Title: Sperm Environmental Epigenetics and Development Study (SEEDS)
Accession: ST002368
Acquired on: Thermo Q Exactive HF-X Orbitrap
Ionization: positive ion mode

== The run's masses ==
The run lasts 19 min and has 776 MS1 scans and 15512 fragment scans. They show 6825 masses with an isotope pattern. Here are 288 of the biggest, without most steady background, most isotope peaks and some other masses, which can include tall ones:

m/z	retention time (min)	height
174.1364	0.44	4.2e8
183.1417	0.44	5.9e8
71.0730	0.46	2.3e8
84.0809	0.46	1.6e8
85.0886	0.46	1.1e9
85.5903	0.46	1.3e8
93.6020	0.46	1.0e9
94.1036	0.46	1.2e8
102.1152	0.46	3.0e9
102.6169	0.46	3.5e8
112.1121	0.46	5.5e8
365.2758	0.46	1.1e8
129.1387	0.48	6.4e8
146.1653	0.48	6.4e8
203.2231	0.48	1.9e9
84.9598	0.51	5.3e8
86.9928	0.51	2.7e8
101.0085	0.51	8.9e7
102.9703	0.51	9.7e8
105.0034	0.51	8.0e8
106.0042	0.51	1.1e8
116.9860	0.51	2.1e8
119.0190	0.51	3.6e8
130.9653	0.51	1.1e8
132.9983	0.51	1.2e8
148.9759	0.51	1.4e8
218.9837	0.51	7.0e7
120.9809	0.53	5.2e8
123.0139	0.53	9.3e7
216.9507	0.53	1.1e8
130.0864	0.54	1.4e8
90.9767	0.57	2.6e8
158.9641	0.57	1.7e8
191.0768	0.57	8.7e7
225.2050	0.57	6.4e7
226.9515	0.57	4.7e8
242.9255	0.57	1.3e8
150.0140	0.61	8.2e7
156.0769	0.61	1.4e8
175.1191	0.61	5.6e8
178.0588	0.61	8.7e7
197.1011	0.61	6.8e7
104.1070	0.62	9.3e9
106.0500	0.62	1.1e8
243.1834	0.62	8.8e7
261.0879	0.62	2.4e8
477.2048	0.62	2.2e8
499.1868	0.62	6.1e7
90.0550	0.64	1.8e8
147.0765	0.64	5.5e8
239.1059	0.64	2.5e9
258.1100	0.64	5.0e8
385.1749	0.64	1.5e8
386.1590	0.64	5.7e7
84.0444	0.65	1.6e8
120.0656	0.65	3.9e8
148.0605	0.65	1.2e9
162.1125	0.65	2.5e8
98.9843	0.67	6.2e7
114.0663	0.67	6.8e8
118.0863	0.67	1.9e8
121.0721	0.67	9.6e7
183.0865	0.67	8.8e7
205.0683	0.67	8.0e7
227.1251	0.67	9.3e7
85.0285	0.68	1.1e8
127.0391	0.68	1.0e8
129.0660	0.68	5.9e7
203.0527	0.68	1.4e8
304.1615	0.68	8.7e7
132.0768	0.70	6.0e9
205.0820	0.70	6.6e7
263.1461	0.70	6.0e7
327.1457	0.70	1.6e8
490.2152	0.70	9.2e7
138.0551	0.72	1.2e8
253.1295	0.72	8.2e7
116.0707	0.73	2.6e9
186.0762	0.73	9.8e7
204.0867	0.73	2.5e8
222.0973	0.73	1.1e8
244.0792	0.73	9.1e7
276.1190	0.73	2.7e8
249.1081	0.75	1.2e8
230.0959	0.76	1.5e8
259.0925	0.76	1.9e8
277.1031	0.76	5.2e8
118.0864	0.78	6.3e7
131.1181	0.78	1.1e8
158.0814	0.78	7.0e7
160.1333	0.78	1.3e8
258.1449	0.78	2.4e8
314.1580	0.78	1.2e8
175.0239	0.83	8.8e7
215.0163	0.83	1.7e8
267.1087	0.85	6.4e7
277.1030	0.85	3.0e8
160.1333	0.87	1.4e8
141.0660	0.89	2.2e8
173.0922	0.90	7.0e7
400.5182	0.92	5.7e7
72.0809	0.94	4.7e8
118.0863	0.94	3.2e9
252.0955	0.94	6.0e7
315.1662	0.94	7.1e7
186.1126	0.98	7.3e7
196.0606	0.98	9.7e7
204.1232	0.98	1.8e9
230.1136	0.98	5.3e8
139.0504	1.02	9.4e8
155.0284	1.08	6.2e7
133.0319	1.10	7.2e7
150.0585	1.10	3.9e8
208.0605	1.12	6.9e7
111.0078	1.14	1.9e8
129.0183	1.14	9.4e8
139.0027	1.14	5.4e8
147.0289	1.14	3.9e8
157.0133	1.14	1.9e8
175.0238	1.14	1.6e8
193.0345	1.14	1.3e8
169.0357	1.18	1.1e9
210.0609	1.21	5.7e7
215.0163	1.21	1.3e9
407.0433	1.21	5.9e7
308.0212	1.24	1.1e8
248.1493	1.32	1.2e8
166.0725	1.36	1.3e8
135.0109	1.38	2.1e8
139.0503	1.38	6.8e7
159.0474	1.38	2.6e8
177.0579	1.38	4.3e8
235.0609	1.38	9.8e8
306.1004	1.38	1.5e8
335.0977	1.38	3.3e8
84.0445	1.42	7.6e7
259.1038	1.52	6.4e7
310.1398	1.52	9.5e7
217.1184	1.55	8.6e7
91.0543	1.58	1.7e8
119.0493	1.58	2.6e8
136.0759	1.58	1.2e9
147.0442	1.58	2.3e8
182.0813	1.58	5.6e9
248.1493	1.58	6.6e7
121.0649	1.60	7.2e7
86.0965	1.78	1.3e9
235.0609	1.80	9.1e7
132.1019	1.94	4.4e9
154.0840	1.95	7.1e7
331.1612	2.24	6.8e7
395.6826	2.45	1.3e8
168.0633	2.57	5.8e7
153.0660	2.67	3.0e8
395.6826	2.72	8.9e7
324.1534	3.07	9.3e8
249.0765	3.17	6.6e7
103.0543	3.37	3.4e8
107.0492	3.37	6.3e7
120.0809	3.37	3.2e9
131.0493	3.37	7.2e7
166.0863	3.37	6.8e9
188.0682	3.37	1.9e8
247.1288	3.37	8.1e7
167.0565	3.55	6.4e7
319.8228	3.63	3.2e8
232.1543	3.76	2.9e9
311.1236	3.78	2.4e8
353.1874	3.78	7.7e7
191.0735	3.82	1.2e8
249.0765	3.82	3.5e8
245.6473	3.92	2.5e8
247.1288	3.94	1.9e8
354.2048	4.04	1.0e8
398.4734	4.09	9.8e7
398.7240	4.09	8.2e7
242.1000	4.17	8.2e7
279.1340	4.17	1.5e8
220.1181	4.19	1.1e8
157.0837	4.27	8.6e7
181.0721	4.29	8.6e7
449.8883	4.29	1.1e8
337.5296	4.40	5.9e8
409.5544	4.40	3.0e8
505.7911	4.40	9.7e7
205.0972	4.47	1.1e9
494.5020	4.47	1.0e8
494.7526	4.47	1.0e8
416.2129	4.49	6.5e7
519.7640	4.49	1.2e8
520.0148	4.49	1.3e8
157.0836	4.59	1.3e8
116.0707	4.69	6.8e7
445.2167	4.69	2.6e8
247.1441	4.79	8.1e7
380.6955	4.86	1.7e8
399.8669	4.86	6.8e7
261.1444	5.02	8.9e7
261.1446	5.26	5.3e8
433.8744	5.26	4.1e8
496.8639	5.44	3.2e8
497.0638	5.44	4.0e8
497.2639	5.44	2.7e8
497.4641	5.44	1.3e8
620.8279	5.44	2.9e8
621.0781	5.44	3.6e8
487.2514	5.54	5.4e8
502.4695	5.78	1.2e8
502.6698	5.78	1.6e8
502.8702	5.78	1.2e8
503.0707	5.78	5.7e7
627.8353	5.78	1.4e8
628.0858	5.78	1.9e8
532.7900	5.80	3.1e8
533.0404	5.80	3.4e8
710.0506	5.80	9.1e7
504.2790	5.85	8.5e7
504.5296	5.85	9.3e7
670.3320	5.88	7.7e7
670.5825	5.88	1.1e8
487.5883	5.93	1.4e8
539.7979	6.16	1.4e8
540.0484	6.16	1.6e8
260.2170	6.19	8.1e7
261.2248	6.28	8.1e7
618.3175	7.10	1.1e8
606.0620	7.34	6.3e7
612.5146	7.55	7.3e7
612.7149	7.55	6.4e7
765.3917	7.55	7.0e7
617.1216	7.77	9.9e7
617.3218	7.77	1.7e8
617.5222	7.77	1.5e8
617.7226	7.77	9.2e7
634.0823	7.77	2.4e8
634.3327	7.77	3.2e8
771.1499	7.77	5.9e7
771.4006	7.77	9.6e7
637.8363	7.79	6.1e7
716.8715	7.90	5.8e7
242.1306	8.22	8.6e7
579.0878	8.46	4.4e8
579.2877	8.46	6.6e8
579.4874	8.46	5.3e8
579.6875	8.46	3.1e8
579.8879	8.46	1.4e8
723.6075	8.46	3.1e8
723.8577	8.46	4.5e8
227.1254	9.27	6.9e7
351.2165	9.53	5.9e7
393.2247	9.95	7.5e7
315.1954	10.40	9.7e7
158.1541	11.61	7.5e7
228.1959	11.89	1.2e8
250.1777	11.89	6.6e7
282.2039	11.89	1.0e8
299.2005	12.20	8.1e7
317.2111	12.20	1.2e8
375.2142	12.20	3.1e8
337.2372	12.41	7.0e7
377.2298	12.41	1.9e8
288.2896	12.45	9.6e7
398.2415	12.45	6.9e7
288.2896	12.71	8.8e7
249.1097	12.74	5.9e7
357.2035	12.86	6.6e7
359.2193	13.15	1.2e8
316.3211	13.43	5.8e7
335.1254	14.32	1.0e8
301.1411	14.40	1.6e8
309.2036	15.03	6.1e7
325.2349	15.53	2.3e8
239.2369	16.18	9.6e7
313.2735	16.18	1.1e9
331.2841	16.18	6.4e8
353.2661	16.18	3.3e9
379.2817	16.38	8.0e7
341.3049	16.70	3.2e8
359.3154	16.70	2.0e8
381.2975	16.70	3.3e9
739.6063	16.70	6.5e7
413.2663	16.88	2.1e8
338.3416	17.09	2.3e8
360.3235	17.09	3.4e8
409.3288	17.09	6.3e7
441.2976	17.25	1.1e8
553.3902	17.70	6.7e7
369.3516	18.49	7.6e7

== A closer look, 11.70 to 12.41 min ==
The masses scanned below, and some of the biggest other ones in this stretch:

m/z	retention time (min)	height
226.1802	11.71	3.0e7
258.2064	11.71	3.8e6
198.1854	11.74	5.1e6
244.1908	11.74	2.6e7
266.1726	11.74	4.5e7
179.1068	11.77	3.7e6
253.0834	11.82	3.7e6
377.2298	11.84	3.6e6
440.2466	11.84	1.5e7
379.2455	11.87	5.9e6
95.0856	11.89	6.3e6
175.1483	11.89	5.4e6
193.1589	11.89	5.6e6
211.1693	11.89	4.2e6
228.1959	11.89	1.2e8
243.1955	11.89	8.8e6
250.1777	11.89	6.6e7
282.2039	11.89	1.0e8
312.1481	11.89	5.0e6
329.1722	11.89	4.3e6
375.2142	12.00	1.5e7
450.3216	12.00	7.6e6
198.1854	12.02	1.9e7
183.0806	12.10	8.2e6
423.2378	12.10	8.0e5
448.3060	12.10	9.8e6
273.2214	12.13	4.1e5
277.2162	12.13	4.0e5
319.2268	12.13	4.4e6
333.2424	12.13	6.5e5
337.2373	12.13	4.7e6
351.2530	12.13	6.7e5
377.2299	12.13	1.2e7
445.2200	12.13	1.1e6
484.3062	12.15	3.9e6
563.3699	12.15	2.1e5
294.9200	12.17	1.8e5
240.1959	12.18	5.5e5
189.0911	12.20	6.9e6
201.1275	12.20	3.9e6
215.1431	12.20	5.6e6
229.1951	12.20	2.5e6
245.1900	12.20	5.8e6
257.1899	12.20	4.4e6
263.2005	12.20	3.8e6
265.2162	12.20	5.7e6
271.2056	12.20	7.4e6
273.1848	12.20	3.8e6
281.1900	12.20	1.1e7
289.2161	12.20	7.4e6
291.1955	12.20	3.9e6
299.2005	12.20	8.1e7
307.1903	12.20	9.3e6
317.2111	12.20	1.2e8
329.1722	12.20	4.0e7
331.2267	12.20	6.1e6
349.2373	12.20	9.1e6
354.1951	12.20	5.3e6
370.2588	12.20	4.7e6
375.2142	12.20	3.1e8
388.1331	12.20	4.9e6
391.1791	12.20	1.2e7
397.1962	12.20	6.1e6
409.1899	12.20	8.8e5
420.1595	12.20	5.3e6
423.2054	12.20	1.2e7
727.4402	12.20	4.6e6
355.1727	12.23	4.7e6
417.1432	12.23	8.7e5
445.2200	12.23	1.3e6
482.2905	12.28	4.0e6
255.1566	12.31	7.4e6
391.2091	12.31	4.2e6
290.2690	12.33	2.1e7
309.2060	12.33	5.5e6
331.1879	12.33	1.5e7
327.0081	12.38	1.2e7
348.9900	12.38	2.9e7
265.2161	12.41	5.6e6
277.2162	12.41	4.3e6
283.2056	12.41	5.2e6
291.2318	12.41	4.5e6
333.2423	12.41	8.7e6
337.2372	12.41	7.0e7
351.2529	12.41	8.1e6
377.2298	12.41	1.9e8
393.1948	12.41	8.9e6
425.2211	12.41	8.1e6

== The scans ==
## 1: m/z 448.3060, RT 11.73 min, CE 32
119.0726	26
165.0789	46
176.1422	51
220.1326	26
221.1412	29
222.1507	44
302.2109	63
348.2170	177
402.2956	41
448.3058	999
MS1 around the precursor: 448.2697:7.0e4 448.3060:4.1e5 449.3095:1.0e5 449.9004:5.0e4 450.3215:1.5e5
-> Ion formula C26H42NO5+; adduct and structure open.
Fragment ions: 119.0726 C8H9N+•; 165.0789 C9H11NO2+•; 220.1326 C13H18NO2+; 302.2109 C19H28NO2+; 348.2170 C20H30NO4+; 448.3058 C26H42NO5+ (precursor)

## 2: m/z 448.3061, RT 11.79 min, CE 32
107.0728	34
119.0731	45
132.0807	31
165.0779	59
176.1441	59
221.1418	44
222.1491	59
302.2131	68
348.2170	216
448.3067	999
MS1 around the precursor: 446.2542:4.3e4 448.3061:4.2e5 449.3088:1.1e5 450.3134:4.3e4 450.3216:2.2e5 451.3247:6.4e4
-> Ion formula C26H42NO5+; adduct and structure open.
Fragment ions: 107.0728 C7H9N+•; 119.0731 C8H9N+•; 132.0807 C9H10N+; 165.0779 C9H11NO2+•; 176.1441 C12H18N+; 221.1418 C13H19NO2+•; 222.1491 C13H20NO2+; 348.2170 C20H30NO4+; 448.3067 C26H42NO5+ (precursor)

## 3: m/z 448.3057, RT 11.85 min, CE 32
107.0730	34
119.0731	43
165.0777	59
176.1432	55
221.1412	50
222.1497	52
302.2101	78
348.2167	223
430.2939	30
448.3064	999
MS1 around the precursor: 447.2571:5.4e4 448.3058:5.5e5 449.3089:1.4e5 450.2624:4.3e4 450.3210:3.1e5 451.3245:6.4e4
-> Ion formula C26H42NO5+; adduct and structure open.
Fragment ions: 107.0730 C7H9N+•; 119.0731 C8H9N+•; 165.0777 C9H11NO2+•; 176.1432 C12H18N+; 222.1497 C13H20NO2+; 348.2167 C20H30NO4+; 448.3064 C26H42NO5+ (precursor)

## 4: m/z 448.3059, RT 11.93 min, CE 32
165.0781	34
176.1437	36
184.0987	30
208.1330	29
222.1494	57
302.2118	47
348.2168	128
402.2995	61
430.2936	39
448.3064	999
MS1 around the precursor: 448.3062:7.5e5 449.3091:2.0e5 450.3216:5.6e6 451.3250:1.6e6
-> Ion formula C26H42NO5+; adduct and structure open.
Fragment ions: 165.0781 C9H11NO2+•; 176.1437 C12H18N+; 208.1330 C12H18NO2+; 222.1494 C13H20NO2+; 302.2118 C19H28NO2+; 348.2168 C20H30NO4+; 402.2995 C25H40NO3+ (loss of CH2O2); 448.3064 C26H42NO5+ (precursor)

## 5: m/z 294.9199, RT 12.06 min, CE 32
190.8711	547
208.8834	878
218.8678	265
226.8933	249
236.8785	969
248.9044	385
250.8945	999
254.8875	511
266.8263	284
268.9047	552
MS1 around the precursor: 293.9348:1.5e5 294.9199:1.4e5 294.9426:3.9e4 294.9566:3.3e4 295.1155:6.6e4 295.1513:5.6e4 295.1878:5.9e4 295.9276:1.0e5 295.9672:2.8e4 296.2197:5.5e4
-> Reads as inorganic or metal-containing ion. The spectrum may be mixed.

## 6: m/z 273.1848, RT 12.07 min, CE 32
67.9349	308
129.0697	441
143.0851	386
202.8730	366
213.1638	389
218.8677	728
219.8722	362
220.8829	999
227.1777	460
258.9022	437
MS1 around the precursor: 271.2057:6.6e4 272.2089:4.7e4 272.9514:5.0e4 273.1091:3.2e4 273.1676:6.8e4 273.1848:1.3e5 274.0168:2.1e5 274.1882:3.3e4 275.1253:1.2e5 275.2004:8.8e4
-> Losses from the precursor: C2H4O2 to 213.1638. Small ions: 129.0697 C10H9+. The spectrum may be mixed.

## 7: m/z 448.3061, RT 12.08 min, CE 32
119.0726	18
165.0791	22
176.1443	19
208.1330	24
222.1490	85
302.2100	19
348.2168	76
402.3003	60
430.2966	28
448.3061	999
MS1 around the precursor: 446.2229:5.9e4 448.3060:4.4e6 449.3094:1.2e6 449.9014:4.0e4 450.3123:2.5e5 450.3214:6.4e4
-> Ion formula C26H42NO5+; adduct and structure open.
Fragment ions: 119.0726 C8H9N+•; 165.0791 C9H11NO2+•; 176.1443 C12H18N+; 208.1330 C12H18NO2+; 222.1490 C13H20NO2+; 348.2168 C20H30NO4+; 402.3003 C25H40NO3+ (loss of CH2O2); 430.2966 C26H40NO4+ (loss of H2O); 448.3061 C26H42NO5+ (precursor)

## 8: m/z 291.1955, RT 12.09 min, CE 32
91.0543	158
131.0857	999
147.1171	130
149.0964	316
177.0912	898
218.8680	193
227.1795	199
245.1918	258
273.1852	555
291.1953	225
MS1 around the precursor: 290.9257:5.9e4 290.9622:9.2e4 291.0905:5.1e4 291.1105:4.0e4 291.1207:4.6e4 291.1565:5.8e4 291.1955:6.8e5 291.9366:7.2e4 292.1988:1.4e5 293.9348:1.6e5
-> Ion formula C18H27O3+; adduct and structure open.
Fragment ions: 91.0543 C7H7+; 131.0857 C10H11+; 147.1171 C11H15+; 149.0964 C10H13O+; 177.0912 C11H13O2+; 227.1795 C17H23+ (loss of CH2O2 + H2O); 273.1852 C18H25O2+ (loss of H2O); 291.1953 C18H27O3+ (precursor)

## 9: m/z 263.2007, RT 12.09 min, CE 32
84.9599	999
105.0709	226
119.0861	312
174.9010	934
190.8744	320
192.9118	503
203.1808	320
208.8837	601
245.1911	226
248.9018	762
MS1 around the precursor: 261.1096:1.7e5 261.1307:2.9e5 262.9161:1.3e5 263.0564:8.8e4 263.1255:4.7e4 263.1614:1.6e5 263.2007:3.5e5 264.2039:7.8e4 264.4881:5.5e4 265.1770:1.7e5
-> Ion formula C17H27O2+; adduct and structure open. This scan alone may not settle the call. Much of the strong signal is not assigned to this ion. The spectrum may be mixed.

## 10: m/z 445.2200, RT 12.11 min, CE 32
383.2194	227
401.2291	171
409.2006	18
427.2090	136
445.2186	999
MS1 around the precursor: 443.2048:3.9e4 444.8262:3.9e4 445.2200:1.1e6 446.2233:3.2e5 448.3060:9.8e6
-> Ion C23H34NaO7+, likely [M+Na]+ of C23H34O7; structure open.
Fragment ions: 383.2194 C22H32NaO4+ (loss of CH2O3); 401.2291 C22H34NaO5+ (loss of CO2); 427.2090 C23H32NaO6+ (loss of H2O); 445.2186 C23H34NaO7+ (precursor)

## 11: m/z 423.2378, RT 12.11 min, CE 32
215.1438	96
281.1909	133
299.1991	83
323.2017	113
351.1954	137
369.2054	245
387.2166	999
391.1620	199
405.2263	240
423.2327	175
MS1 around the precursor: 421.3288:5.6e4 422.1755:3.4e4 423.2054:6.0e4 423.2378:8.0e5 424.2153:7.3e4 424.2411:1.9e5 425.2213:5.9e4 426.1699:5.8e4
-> Comes out with scan 10, and together they fit one molecule, C23H34O7, as [M+Na]+ there and [M+H]+ here. That would make the ion C23H35O7+.
Fragment ions: 215.1438 C15H19O+; 281.1909 C20H25O+; 323.2017 C22H27O2+; 351.1954 C23H27O3+; 369.2054 C23H29O4+ (loss of 3 H2O); 387.2166 C23H31O5+ (loss of 2 H2O); 405.2263 C23H33O6+ (loss of H2O)

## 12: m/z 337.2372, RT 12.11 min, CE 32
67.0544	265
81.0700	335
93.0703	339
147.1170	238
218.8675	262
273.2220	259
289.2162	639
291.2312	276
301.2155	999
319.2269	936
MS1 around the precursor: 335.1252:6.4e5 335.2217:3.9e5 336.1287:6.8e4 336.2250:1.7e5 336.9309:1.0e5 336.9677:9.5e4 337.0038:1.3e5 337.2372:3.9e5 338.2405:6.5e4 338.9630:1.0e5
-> Ion formula C20H33O4+; adduct and structure open.
Fragment ions: 67.0544 C5H7+; 81.0700 C6H9+; 93.0703 C7H9+; 147.1170 C11H15+; 273.2220 C19H29O+ (loss of CH2O2 + H2O); 289.2162 C19H29O2+ (loss of CH4O2); 291.2312 C19H31O2+ (loss of CH2O2); 319.2269 C20H31O3+ (loss of H2O)

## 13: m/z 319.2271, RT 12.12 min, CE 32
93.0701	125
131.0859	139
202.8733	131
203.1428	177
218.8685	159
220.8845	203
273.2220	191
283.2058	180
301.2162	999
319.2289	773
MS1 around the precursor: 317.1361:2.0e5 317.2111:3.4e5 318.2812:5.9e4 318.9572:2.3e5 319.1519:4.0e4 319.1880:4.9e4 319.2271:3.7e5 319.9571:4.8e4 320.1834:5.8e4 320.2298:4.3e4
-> Ion formula C20H31O3+; adduct and structure open.
Fragment ions: 93.0701 C7H9+; 131.0859 C10H11+; 203.1428 C14H19O+; 273.2220 C19H29O+ (loss of CH2O2); 283.2058 C20H27O+ (loss of 2 H2O); 301.2162 C20H29O2+ (loss of H2O); 319.2289 C20H31O3+ (precursor)

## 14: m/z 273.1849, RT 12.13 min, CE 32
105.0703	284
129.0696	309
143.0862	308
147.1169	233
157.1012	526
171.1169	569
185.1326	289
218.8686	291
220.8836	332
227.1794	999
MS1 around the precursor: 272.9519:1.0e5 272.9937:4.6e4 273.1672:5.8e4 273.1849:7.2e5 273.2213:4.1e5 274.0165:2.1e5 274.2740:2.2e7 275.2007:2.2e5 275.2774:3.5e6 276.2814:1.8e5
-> Formula candidates: C18H25O2+ 0.88. Under C18H25O2+: peaks explained: 227.1794 C17H23+, 185.1326 C14H17+, 171.1169 C13H15+, 157.1012 C12H13+, 147.1169 C11H15+, 143.0862 C11H11+, 129.0696 C10H9+, 105.0703 C8H9+. Losses from the precursor: CH2O2 to 227.1794.

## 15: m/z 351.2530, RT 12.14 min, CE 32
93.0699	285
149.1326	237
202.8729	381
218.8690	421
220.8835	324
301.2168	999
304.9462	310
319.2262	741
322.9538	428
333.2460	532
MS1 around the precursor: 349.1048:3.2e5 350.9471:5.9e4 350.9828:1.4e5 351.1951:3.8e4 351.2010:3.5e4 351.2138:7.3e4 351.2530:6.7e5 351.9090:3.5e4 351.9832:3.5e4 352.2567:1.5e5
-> Ion formula C21H35O4+; adduct and structure open.
Fragment ions: 93.0699 C7H9+; 149.1326 C11H17+; 301.2168 C20H29O2+; 319.2262 C20H31O3+ (loss of CH4O)

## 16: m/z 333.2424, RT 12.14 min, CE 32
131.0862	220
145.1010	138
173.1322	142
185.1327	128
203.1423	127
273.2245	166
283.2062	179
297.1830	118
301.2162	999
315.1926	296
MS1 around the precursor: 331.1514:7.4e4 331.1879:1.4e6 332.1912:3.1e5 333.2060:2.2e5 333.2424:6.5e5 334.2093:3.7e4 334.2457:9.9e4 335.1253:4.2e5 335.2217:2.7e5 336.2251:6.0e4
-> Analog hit: Prostaglandin A1 | CCCCCC(O)C=CC1C=CC(=O)C1CCCCCCC(=O)O | [M+H-H2O]+ | delta +14.0157 | +CH2. Ion formula C21H33O3+. Treat the relationship as a lead only.
Fragment ions: 131.0862 C10H11+; 145.1010 C11H13+; 173.1322 C13H17+; 185.1327 C14H17+; 203.1423 C14H19O+; 283.2062 C20H27O+; 301.2162 C20H29O2+ (loss of CH4O)

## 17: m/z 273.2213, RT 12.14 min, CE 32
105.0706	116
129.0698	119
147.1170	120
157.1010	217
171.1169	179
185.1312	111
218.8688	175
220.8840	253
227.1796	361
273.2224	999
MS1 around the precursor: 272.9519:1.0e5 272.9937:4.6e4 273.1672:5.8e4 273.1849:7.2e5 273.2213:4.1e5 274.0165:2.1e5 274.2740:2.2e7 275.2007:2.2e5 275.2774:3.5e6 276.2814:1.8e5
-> Ion formula C19H29O+; adduct and structure open.
Fragment ions: 105.0706 C8H9+; 129.0698 C10H9+; 147.1170 C11H15+; 157.1010 C12H13+; 171.1169 C13H15+; 227.1796 C17H23+ (loss of C2H6O); 273.2224 C19H29O+ (precursor)

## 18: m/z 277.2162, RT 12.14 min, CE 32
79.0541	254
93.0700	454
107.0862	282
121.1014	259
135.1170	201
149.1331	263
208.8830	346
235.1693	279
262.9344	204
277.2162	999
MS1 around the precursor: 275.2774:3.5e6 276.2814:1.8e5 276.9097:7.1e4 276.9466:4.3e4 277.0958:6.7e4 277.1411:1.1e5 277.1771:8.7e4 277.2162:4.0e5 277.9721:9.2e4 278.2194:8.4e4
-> Ion formula C18H29O2+; adduct and structure open.
Fragment ions: 79.0541 C6H7+; 93.0700 C7H9+; 107.0862 C8H11+; 121.1014 C9H13+; 135.1170 C10H15+; 149.1331 C11H17+; 235.1693 C15H23O2+ (loss of C3H6); 277.2162 C18H29O2+ (precursor)

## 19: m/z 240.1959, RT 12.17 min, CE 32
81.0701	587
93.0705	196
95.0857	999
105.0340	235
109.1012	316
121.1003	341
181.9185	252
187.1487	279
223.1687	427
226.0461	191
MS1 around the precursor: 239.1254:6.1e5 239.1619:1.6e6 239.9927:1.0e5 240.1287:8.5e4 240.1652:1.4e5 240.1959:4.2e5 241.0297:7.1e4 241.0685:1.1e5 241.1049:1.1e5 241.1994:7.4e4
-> Ion formula C14H26NO2+; adduct and structure open.
Fragment ions: 81.0701 C6H9+; 93.0705 C7H9+; 95.0857 C7H11+; 105.0340 C7H5O+; 109.1012 C8H13+; 121.1003 C9H13+; 187.1487 C14H19+ (loss of 2 H2O + NH3); 223.1687 C14H23O2+ (loss of NH3)

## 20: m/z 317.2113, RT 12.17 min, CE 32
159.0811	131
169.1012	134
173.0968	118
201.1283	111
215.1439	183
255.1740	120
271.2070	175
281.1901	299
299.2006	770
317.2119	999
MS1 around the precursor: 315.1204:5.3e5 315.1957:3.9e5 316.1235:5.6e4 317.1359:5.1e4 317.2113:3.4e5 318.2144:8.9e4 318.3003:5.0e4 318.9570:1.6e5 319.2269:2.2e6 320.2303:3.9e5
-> Ion formula C20H29O3+; adduct and structure open. May be an in-source fragment.
Fragment ions: 159.0811 C11H11O+; 169.1012 C13H13+; 173.0968 C12H13O+; 201.1283 C14H17O+; 215.1439 C15H19O+; 255.1740 C18H23O+ (loss of C2H6O2); 281.1901 C20H25O+ (loss of 2 H2O); 299.2006 C20H27O2+ (loss of H2O); 317.2119 C20H29O3+ (precursor)

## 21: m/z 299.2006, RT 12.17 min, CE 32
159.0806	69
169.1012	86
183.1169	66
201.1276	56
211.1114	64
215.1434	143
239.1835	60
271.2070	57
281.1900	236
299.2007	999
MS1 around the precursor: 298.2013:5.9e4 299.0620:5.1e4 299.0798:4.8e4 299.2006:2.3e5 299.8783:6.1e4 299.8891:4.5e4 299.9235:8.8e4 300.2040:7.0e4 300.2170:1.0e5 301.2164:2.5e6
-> Elutes with scan 20, and the two masses fit one molecule, C20H28O3, as [M+H]+ there and [M+H-H2O]+ here. The ion is then C20H27O2+.
Fragment ions: 159.0806 C11H11O+; 169.1012 C13H13+; 183.1169 C14H15+; 201.1276 C14H17O+ (loss of C6H10O); 211.1114 C15H15O+ (loss of C5H12O); 215.1434 C15H19O+ (loss of C5H8O); 281.1900 C20H25O+ (loss of H2O); 299.2007 C20H27O2+ (precursor)

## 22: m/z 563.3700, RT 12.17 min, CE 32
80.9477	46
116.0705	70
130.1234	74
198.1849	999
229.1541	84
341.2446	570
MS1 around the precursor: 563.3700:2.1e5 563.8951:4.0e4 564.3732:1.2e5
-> Formula candidates: C31H51N2O7+ 0.15. Small ions: 116.0705 C5H10NO2+.

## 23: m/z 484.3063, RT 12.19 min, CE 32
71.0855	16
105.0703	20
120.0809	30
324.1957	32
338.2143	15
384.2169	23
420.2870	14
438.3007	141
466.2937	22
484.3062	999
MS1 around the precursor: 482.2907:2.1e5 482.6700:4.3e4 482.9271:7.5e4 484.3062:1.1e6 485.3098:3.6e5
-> Ion formula C29H42NO5+; adduct and structure open.
Fragment ions: 71.0855 C5H11+; 105.0703 C8H9+; 120.0809 C8H10N+; 324.1957 C21H26NO2+; 384.2169 C23H30NO4+; 438.3007 C28H40NO3+ (loss of CH2O2); 484.3062 C29H42NO5+ (precursor)

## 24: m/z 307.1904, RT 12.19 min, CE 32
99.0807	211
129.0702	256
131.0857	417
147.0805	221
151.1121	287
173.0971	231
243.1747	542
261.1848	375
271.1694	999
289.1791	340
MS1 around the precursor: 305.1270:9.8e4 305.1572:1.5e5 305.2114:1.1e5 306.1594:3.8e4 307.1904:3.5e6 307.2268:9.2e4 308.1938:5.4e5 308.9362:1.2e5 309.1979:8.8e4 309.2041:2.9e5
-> Ion formula C18H27O4+; adduct and structure open.
Fragment ions: 99.0807 C6H11O+; 129.0702 C10H9+; 131.0857 C10H11+; 147.0805 C10H11O+; 151.1121 C10H15O+; 173.0971 C12H13O+; 243.1747 C17H23O+ (loss of CH2O2 + H2O); 261.1848 C17H25O2+ (loss of CH2O2); 271.1694 C18H23O2+ (loss of 2 H2O); 289.1791 C18H25O3+ (loss of H2O)

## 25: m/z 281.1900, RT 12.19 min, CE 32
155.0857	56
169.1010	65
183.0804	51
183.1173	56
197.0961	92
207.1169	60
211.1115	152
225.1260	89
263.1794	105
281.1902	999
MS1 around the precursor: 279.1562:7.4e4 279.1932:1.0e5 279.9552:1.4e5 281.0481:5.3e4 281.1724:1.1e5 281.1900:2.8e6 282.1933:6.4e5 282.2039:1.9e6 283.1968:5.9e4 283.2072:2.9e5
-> Comes out with scan 20, and together they fit one molecule, C20H28O3, as [M+H]+ there and [M+H-2H2O]+ here. So this ion is probably C20H25O+.
Fragment ions: 155.0857 C12H11+; 169.1010 C13H13+; 183.0804 C13H11O+ (loss of C7H14); 183.1173 C14H15+ (loss of C6H10O); 197.0961 C14H13O+ (loss of C6H12); 207.1169 C16H15+ (loss of C4H10O); 211.1115 C15H15O+ (loss of C5H10); 263.1794 C20H23+ (loss of H2O); 281.1902 C20H25O+ (precursor)

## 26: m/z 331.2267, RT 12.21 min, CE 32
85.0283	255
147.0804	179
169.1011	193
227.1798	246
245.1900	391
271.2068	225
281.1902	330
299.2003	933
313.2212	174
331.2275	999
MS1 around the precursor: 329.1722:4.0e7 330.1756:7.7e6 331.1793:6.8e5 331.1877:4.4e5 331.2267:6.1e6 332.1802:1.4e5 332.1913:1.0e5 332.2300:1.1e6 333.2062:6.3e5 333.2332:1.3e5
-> Ion formula C21H31O3+; adduct and structure open.
Fragment ions: 85.0283 C4H5O2+; 147.0804 C10H11O+; 169.1011 C13H13+; 227.1798 C17H23+; 245.1900 C17H25O+ (loss of C4H6O2); 271.2068 C19H27O+ (loss of C2H4O2); 281.1902 C20H25O+; 299.2003 C20H27O2+ (loss of CH4O); 331.2275 C21H31O3+ (precursor)

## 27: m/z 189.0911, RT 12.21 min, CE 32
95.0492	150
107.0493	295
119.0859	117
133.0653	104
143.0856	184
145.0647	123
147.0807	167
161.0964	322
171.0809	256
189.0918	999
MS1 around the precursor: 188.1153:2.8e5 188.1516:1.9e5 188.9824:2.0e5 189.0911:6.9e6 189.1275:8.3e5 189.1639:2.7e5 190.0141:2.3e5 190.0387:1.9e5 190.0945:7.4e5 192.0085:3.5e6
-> Ion formula C12H13O2+; adduct and structure open.
Fragment ions: 95.0492 C6H7O+ (loss of C6H6O); 107.0493 C7H7O+ (loss of C5H6O); 119.0859 C9H11+ (loss of C3H2O2); 133.0653 C9H9O+ (loss of C3H4O); 143.0856 C11H11+ (loss of CH2O2); 145.0647 C10H9O+ (loss of C2H4O); 147.0807 C10H11O+ (loss of C2H2O); 161.0964 C11H13O+ (loss of CO); 171.0809 C12H11O+ (loss of H2O); 189.0918 C12H13O2+ (precursor)

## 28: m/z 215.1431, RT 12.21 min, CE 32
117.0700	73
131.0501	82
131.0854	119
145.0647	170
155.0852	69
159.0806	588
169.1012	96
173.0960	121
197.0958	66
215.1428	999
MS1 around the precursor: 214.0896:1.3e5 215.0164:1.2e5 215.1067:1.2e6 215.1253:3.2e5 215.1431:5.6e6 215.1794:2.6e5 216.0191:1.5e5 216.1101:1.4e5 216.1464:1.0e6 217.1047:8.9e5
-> Elutes with scan 20, which has this ion among its fragments, so it may be a piece formed before the scan. Going by this scan only: Ion formula C15H19O+; adduct and structure open. May be an in-source fragment.
Fragment ions: 117.0700 C9H9+ (loss of C6H10O); 131.0501 C9H7O+ (loss of C6H12); 131.0854 C10H11+ (loss of C5H8O); 145.0647 C10H9O+ (loss of C5H10); 155.0852 C12H11+ (loss of C3H8O); 159.0806 C11H11O+ (loss of C4H8); 169.1012 C13H13+ (loss of C2H6O); 173.0960 C12H13O+ (loss of C3H6); 215.1428 C15H19O+ (precursor)

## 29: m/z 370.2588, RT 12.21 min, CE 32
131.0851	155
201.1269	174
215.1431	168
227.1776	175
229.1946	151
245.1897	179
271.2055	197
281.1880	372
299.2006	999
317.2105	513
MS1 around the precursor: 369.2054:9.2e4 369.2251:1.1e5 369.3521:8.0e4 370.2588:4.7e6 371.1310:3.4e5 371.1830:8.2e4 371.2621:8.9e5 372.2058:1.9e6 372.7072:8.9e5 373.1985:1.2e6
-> [M+NH4]+ of C20H32O5; probably Prostaglandin E2, CCCCCC(O)C=CC1C(O)CC(=O)C1CC=CCCCC(=O)O or a near isomer. Class: Fatty Acyls.
Fragment ions: 131.0851 C10H11+; 201.1269 C14H17O+; 229.1946 C17H25+; 245.1897 C17H25O+; 271.2055 C19H27O+; 299.2006 C20H27O2+; 317.2105 C20H29O3+ (loss of 2 H2O + NH3)
Candidates for C20H32O5 [M+NH4]+, with the chance of each: Prostaglandin E2, CCCCCC(O)C=CC1C(O)CC(=O)C1CC=CCCCC(=O)O (0.48); CCCCCC=CCC1C(=O)CC(O)C1C=CC(O)CCCC(=O)O (0.09); not listed (0.43)

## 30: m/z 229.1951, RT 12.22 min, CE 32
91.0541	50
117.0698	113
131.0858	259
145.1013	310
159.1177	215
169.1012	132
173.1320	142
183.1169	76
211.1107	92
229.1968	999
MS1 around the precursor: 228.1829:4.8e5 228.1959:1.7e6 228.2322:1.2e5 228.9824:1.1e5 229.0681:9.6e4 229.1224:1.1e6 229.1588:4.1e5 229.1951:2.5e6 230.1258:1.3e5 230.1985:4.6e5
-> Appears at about the same time as scan 29, whose fragments include this mass, so it may be a piece broken off in the ion source. Going by this scan only: Ion formula C17H25+; adduct and structure open.
Fragment ions: 91.0541 C7H7+; 117.0698 C9H9+; 131.0858 C10H11+ (loss of C7H14); 145.1013 C11H13+ (loss of C6H12); 159.1177 C12H15+ (loss of C5H10); 173.1320 C13H17+ (loss of C4H8); 229.1968 C17H25+ (precursor)

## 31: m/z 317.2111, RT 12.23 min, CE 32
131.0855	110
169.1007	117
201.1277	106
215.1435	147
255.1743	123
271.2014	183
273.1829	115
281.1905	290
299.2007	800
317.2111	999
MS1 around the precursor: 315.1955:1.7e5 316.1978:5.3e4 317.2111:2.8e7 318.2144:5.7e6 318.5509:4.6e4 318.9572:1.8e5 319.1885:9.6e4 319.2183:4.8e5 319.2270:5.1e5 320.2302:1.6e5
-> Elutes with scan 29, and together they fit one molecule, C20H32O5, as [M+NH4]+ there and [M+H-2H2O]+ here. That would make the ion C20H29O3+.
Fragment ions: 131.0855 C10H11+; 169.1007 C13H13+; 201.1277 C14H17O+; 215.1435 C15H19O+; 255.1743 C18H23O+ (loss of C2H6O2); 281.1905 C20H25O+ (loss of 2 H2O); 299.2007 C20H27O2+ (loss of H2O); 317.2111 C20H29O3+ (precursor)

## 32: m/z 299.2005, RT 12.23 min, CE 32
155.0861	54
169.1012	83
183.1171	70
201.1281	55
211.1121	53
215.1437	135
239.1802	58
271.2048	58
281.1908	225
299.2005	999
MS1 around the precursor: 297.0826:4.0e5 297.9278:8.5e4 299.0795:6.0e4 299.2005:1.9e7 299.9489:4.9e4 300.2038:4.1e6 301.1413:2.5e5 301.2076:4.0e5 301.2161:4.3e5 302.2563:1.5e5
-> Appears at about the same time as scan 20, and the two masses fit one molecule, C20H28O3, as [M+H]+ there and [M+H-H2O]+ here. That would make the ion C20H27O2+.
Fragment ions: 155.0861 C12H11+; 169.1012 C13H13+; 183.1171 C14H15+; 201.1281 C14H17O+ (loss of C6H10O); 211.1121 C15H15O+ (loss of C5H12O); 215.1437 C15H19O+ (loss of C5H8O); 239.1802 C18H23+ (loss of C2H4O2); 281.1908 C20H25O+ (loss of H2O); 299.2005 C20H27O2+ (precursor)

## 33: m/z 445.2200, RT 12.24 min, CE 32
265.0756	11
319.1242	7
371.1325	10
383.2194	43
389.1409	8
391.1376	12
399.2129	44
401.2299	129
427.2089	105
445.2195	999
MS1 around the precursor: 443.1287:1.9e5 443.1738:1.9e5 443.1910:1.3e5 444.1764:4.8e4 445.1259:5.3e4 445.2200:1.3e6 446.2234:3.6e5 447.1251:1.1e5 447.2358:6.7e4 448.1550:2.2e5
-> Ion C23H34NaO7+, likely [M+Na]+ of C23H34O7; structure open.
Fragment ions: 383.2194 C22H32NaO4+ (loss of CH2O3); 401.2299 C22H34NaO5+ (loss of CO2); 427.2089 C23H32NaO6+ (loss of H2O); 445.2195 C23H34NaO7+ (precursor)

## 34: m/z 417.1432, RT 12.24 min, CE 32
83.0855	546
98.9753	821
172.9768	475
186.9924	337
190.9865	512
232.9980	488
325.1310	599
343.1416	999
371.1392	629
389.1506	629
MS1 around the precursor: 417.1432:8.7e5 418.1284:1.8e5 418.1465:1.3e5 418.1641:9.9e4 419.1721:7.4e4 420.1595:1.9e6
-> Reads as metal adduct ion.

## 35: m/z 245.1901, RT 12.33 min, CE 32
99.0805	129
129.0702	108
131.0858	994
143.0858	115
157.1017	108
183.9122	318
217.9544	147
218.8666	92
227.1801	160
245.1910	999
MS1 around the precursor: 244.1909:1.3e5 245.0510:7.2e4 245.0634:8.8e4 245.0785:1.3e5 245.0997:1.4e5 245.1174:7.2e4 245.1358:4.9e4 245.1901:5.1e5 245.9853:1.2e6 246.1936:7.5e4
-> Appears at about the same time as scan 29, which has this ion among its fragments, so it may be a piece broken off in the ion source. Going by this scan only: Ion formula C17H25O+; adduct and structure open.
Fragment ions: 99.0805 C6H11O+; 129.0702 C10H9+; 131.0858 C10H11+; 143.0858 C11H11+; 157.1017 C12H13+ (loss of C5H12O); 227.1801 C17H23+ (loss of H2O); 245.1910 C17H25O+ (precursor)

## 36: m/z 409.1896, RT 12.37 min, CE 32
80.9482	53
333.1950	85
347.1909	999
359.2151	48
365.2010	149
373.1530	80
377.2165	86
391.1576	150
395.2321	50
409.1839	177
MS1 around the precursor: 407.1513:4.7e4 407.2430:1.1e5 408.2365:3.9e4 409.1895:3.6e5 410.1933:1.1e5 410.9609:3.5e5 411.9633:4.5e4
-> Formula candidates: C18H35O6P2+ 0.09. Losses from the precursor: CO2 to 365.2010.

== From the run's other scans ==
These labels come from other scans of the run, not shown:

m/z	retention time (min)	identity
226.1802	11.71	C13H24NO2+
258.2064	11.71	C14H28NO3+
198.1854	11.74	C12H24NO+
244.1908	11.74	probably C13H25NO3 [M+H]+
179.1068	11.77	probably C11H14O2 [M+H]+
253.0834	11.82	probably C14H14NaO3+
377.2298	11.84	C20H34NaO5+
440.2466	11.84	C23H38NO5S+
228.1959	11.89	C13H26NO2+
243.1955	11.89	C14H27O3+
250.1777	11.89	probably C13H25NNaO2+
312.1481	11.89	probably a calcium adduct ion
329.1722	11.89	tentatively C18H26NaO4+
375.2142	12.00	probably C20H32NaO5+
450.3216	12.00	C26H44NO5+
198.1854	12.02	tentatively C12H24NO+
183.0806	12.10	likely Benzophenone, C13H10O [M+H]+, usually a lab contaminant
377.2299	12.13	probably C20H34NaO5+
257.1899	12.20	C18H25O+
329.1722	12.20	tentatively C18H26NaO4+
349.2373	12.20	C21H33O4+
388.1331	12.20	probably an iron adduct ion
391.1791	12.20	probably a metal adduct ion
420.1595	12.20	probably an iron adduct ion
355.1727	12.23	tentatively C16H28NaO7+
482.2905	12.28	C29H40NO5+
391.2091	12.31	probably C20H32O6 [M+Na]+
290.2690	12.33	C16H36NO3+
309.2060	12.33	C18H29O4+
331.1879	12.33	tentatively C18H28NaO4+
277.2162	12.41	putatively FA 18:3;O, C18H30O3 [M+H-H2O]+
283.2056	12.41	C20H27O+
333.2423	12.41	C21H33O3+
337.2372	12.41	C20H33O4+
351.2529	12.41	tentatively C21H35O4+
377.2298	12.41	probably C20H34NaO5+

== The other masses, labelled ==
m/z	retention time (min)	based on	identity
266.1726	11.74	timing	probably [M+Na]+ of the molecule that gives 244.1908 (C13H25NO3)
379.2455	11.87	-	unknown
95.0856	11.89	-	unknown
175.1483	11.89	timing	probably [M+H-2H2O]+ of the molecule that gives 228.1959 (C13H22O2)
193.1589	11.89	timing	probably [M+H-H2O]+ of the molecule that gives 228.1959 (C13H22O2)
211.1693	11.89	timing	probably [M+H]+ of the molecule that gives 228.1959 (C13H22O2)
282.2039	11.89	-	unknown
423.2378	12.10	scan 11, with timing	probably [M+H]+ of the molecule that gives 445.2200 (C23H34O7)
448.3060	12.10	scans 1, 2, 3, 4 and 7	C26H42NO5+
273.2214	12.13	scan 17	C19H29O+
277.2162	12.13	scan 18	C18H29O2+
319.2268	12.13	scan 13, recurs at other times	C20H31O3+ (perhaps background, or a peak's tail)
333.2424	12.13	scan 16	C21H33O3+
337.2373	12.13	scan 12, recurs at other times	C20H33O4+ (perhaps background, or a peak's tail)
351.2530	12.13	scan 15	C21H35O4+
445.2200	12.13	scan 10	probably C23H34O7 [M+Na]+
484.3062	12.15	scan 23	C29H42NO5+
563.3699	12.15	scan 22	unknown
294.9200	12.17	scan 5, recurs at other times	probably an inorganic or metal-containing ion (perhaps background, or a peak's tail)
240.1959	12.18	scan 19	C14H26NO2+
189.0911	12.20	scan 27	C12H13O2+
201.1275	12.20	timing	probably an in-source fragment of the molecule that gives 370.2588 (likely Prostaglandin E2 or an isomer)
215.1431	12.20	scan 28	C15H19O+
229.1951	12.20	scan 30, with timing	C17H25+, probably an in-source fragment of the molecule that gives 370.2588 (likely Prostaglandin E2 or an isomer)
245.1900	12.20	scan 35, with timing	C17H25O+, probably an in-source fragment of the molecule that gives 370.2588 (likely Prostaglandin E2 or an isomer)
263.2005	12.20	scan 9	probably C17H27O2+ (the spectrum may be mixed)
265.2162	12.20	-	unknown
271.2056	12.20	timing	probably an in-source fragment of the molecule that gives 370.2588 (likely Prostaglandin E2 or an isomer)
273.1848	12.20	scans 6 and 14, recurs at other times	unknown (perhaps background, or a peak's tail)
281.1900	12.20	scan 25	C20H25O+
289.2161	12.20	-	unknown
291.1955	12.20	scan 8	C18H27O3+
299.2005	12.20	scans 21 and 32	C20H27O2+
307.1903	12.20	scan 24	C18H27O4+
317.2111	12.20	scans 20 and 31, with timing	probably [M+H-2H2O]+ of the molecule that gives 370.2588 (likely Prostaglandin E2 or an isomer)
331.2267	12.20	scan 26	C21H31O3+
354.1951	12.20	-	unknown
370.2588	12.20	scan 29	likely Prostaglandin E2 or an isomer, C20H32O5 [M+NH4]+
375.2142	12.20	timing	probably [M+Na]+ of the molecule that gives 370.2588 (likely Prostaglandin E2 or an isomer)
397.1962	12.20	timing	probably [M+2Na-H]+ of the molecule that gives 370.2588 (likely Prostaglandin E2 or an isomer)
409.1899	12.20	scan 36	unknown
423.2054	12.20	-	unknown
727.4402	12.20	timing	probably [2M+Na]+ of the molecule that gives 370.2588 (likely Prostaglandin E2 or an isomer)
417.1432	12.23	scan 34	probably a metal adduct ion
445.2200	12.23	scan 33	probably C23H34O7 [M+Na]+
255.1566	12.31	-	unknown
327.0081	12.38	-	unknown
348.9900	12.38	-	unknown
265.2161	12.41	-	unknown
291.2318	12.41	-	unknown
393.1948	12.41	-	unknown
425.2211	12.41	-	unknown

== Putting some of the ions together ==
- At 11.74 min, 2 masses probably come from one molecule, C13H25NO3: 244.1908 [M+H]+ and 266.1726 [M+Na]+.
- At 11.89 min, 4 masses probably come from one molecule, C13H22O2: 228.1959 [M+NH4]+, 211.1693 [M+H]+, 193.1589 [M+H-H2O]+ and 175.1483 [M+H-2H2O]+.
- At 12.13 min, 2 masses probably come from one molecule, C23H34O7: 445.2200 [M+Na]+ and 423.2378 [M+H]+.
- At 12.20 min, 9 masses probably come from one molecule, likely Prostaglandin E2 or an isomer (C20H32O5): 370.2588 [M+NH4]+, 375.2142 [M+Na]+, 317.2111 [M+H-2H2O]+, 397.1962 [M+2Na-H]+, 727.4402 [2M+Na]+, 201.1275 fragment, 229.1951 fragment, 245.1900 fragment and 271.2056 fragment.